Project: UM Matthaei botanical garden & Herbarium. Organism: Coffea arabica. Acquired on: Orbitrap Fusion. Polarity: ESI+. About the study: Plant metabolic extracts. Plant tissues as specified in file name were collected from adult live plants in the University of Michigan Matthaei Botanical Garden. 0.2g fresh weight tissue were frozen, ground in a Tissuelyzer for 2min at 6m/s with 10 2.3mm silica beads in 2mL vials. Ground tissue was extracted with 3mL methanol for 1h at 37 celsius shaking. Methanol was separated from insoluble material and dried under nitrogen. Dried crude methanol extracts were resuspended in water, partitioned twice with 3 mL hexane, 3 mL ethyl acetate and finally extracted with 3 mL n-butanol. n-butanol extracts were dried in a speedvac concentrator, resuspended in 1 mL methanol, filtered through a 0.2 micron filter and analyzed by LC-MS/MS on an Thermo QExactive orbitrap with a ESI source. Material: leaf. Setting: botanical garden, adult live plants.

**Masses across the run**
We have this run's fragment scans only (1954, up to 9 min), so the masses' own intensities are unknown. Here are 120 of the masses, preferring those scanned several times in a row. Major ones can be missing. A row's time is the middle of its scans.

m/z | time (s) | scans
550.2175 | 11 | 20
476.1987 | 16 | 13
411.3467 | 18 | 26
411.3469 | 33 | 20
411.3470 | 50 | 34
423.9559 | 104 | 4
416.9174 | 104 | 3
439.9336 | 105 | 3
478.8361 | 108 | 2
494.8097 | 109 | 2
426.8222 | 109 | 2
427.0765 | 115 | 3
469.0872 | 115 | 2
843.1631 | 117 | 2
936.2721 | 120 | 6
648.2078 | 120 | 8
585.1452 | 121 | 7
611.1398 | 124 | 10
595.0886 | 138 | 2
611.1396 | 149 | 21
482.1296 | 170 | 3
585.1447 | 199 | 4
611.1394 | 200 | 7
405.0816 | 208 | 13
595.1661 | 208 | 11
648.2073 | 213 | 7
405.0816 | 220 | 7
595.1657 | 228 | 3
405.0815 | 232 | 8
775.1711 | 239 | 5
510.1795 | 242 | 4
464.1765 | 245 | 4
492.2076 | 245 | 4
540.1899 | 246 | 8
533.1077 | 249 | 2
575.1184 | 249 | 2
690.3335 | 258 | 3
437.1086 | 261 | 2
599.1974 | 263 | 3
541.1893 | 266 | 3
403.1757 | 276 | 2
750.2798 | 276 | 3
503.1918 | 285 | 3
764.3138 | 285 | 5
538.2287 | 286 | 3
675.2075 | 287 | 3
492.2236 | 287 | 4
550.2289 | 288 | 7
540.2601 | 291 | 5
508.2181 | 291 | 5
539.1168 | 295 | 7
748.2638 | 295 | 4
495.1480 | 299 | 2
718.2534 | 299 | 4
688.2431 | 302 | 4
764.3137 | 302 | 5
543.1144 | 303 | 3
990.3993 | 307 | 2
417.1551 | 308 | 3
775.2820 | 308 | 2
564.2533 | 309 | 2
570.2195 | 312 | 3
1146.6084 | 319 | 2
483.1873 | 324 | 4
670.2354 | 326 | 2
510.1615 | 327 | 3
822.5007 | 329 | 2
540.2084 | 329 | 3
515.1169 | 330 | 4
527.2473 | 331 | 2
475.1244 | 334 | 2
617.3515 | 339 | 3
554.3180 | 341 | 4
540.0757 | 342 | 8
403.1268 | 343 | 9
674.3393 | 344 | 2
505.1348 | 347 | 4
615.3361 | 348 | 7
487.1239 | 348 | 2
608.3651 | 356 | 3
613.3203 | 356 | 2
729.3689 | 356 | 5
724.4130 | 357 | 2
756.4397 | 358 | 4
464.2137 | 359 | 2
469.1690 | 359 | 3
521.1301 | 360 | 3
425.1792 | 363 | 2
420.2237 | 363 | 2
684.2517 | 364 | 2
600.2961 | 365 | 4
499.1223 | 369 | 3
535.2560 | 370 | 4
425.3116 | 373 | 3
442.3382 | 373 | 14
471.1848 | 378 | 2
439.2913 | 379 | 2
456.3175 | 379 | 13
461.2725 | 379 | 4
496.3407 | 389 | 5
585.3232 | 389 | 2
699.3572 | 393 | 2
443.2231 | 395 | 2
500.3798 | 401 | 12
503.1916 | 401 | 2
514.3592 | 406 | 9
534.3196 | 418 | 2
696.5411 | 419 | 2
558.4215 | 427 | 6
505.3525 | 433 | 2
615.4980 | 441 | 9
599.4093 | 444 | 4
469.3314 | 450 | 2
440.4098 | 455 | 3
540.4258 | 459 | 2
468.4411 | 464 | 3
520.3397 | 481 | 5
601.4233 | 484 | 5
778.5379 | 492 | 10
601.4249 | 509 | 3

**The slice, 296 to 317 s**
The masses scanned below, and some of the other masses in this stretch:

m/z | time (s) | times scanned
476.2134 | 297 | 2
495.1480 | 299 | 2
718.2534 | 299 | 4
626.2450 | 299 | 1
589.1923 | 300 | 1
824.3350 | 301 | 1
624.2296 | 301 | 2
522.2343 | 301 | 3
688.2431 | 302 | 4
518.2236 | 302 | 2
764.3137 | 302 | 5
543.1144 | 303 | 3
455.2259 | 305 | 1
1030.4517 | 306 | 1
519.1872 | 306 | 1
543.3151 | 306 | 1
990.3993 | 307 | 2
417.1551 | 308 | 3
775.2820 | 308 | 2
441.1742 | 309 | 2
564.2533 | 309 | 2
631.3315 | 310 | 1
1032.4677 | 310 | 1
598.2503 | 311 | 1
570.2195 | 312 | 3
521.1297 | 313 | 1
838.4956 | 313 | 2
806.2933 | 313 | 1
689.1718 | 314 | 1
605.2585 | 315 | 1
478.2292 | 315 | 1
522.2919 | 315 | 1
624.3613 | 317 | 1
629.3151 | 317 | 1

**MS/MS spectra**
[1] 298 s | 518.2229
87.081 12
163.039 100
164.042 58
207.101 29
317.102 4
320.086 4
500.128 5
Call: Best ion formula, uncertain: C23H36NO12+. (p = 0.76)

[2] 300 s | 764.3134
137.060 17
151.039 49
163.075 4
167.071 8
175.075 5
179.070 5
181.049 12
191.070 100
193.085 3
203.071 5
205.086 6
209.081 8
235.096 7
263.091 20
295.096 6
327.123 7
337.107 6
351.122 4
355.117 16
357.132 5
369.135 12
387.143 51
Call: Tentatively COc1cc(C2OC(c3cc(OC)c(OC(CO)C(O)c4ccc(OC5OC(CO)C(O)C(O)C5O)c(OC)c4)c(OC)c3)C3COCC23)ccc1O or a related isomer (C37H46O16, [M+NH4]+). (p = 0.52)

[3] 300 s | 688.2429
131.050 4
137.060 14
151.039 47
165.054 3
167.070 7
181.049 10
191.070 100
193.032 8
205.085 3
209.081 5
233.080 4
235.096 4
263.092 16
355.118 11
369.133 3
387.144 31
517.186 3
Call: Best ion formula, uncertain: C34H42NO12S+. (p = 0.53)

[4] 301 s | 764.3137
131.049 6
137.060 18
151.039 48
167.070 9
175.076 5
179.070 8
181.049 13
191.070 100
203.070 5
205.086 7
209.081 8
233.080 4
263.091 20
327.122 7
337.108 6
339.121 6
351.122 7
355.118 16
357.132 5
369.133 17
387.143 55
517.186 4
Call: Tentatively COc1cc(C2OC(c3cc(OC)c(OC(CO)C(O)c4ccc(OC5OC(CO)C(O)C(O)C5O)c(OC)c4)c(OC)c3)C3COCC23)ccc1O or a related isomer (C37H46O16, [M+NH4]+). (p = 0.52)

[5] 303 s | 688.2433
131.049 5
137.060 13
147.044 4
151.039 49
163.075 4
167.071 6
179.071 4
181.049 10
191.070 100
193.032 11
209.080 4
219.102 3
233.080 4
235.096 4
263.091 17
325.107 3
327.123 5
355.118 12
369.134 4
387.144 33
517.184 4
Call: Best ion formula, uncertain: C34H42NO12S+. (p = 0.53)

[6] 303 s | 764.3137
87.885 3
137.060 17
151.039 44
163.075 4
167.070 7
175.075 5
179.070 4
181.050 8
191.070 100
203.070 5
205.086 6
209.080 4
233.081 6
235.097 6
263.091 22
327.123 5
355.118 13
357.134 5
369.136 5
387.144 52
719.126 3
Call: Tentatively COc1cc(C2OC(c3cc(OC)c(OC(CO)C(O)c4ccc(OC5OC(CO)C(O)C(O)C5O)c(OC)c4)c(OC)c3)C3COCC23)ccc1O or a related isomer (C37H46O16, [M+NH4]+). (p = 0.52)

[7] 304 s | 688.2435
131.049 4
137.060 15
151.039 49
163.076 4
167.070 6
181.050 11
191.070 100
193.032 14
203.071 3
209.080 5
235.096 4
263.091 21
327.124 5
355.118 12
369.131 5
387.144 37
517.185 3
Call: Best ion formula, uncertain: C34H42NO12S+. (p = 0.53)

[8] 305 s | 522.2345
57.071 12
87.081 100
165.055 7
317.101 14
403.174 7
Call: Best ion formula, uncertain: C26H36NO10+. This scan alone may not settle the call. (p = 0.67)

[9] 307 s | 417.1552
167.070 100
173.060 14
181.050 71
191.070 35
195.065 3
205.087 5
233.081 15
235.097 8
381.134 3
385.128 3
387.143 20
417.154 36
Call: Ion formula C22H25O8+; adduct and structure open. (p = 1.00)

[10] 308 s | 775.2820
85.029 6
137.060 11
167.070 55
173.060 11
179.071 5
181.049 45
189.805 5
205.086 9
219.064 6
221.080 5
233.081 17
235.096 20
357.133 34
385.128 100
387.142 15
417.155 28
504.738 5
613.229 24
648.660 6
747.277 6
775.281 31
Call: Ion formula C38H47O17+; adduct and structure open. (p = 0.97)

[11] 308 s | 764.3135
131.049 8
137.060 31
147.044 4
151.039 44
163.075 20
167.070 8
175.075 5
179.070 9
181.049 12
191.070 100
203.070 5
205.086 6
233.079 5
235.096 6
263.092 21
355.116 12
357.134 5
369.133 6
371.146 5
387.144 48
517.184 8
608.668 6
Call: Tentatively COc1cc(C2OC(c3cc(OC)c(OC(CO)C(O)c4ccc(OC5OC(CO)C(O)C(O)C5O)c(OC)c4)c(OC)c3)C3COCC23)ccc1O or a related isomer (C37H46O16, [M+NH4]+). (p = 0.52) Likely class: Lignan glycosides.

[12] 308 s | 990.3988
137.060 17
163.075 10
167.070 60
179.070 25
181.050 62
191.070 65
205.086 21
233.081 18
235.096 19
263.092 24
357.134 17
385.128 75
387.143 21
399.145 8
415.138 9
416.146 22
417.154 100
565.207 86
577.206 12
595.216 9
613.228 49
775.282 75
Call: C48H64NO21+; most likely C48H60O21 as [M+NH4]+. No structure assigned. (p = 0.95) Likely class: Lignan glycosides.

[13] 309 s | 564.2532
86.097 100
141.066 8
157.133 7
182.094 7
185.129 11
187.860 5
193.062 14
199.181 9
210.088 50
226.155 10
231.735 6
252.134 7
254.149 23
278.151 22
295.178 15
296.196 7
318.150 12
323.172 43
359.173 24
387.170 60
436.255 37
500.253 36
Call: Small ions: 157.133 C8H17N2O+, 141.066 C6H9N2O2+, 86.097 C5H12N+. No formula scored well. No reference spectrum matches.

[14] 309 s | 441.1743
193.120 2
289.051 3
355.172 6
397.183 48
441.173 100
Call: C19H30NaO10+; most likely C19H30O10 as [M+Na]+. No structure assigned. (p = 0.98)

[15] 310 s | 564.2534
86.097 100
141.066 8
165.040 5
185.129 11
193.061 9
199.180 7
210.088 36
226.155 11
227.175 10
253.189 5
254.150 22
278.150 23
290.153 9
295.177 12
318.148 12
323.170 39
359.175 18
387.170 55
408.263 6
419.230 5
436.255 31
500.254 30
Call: Small ions: 141.066 C6H9N2O2+, 86.097 C5H12N+. Candidate ion formulas, none certain: C31H38N3O5S+, score 0.11. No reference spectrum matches.

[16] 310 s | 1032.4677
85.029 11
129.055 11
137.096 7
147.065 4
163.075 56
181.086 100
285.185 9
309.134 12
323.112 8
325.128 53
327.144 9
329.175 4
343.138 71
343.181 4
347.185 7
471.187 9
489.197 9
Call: Small ions: 137.096 C9H13O+, 129.055 C6H9O3+, 85.029 C4H5O2+. No formula scored well. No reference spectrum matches.

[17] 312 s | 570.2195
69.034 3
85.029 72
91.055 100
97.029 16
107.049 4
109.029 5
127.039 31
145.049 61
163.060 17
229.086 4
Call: Tentatively O=C(OCc1ccccc1)c1ccccc1OC1OC(COC2OC(CO)C(O)C(O)C2O)C(O)C(O)C1O or a related isomer (C26H32O13, [M+NH4]+). (p = 0.52).
Candidates for C26H32O13 [M+NH4]+, with the chance of each: 18% O=C(OCc1ccccc1)c1ccccc1OC1OC(COC2OC(CO)C(O)C(O)C2O)C(O)C(O)C1O; 82% something else

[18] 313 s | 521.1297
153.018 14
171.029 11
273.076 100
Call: Ion formula C24H25O13+; adduct and structure open. (p = 1.00)

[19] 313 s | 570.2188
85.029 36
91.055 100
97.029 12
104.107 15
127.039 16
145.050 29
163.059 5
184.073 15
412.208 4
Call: Tentatively O=C(OCc1ccccc1)c1ccccc1OC1OC(COC2OC(CO)C(O)C(O)C2O)C(O)C(O)C1O or a related isomer (C26H32O13, [M+NH4]+). (p = 0.52).
Candidates for C26H32O13 [M+NH4]+, with the chance of each: 18% O=C(OCc1ccccc1)c1ccccc1OC1OC(COC2OC(CO)C(O)C(O)C2O)C(O)C(O)C1O; 82% something else

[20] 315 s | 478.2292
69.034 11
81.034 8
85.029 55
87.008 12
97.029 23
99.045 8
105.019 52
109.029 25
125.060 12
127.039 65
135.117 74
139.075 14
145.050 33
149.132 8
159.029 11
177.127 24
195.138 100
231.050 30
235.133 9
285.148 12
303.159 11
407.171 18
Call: C21H36NO11+; most likely C21H32O11 as [M+NH4]+. No structure assigned. (p = 0.97).
Candidates for C21H32O11 [M+NH4]+, with the chance of each: 12% CCC=CCC1C(CC(=O)O)CCC1OC1OC(COC(=O)CC(=O)O)C(O)C(O)C1O (in silico); 88% something else

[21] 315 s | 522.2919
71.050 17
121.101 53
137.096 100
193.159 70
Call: C24H44NO11+; most likely C24H40O11 as [M+NH4]+. No structure assigned. (p = 0.96)

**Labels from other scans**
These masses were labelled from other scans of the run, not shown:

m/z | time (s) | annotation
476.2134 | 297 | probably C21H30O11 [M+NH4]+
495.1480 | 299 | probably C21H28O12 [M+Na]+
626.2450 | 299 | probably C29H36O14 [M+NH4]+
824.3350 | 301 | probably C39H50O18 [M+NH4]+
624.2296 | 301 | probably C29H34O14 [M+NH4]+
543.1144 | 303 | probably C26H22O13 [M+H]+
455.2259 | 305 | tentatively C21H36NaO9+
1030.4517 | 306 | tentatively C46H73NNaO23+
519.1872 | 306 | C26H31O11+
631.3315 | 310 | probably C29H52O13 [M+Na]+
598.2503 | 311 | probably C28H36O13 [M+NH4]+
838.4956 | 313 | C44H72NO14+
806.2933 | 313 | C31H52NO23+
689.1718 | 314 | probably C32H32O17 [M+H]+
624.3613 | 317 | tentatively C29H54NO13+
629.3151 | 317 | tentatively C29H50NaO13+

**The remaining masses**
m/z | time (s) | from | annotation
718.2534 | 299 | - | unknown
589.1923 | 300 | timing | probably [M+H-H2O]+ of the molecule that gives 624.2296 (C29H34O14)
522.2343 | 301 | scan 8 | tentatively C26H36NO10+
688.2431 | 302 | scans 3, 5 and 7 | tentatively C34H42NO12S+
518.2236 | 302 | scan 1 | tentatively C23H36NO12+
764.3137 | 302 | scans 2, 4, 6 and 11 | tentatively COc1cc(C2OC(c3cc(OC)c(OC(CO)C(O)c4ccc(OC5OC(CO)C(O)C(O)C5O)c(OC)c4)c(OC)c3)C3COCC23)ccc1O or an isomer, C37H46O16 [M+NH4]+
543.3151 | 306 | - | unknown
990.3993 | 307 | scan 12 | probably C48H60O21 [M+NH4]+
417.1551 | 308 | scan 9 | C22H25O8+
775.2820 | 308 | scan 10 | C38H47O17+
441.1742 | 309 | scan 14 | probably C19H30O10 [M+Na]+
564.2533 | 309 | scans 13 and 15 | unknown
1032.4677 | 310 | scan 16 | unknown
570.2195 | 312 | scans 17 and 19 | tentatively O=C(OCc1ccccc1)c1ccccc1OC1OC(COC2OC(CO)C(O)C(O)C2O)C(O)C(O)C1O or an isomer, C26H32O13 [M+NH4]+
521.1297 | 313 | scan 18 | C24H25O13+
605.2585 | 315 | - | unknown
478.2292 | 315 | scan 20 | probably C21H32O11 [M+NH4]+
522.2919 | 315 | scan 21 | probably C24H40O11 [M+NH4]+

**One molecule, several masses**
- At 301 s, 2 masses probably come from one molecule, C29H34O14: 624.2296 [M+NH4]+ and 589.1923 [M+H-H2O]+.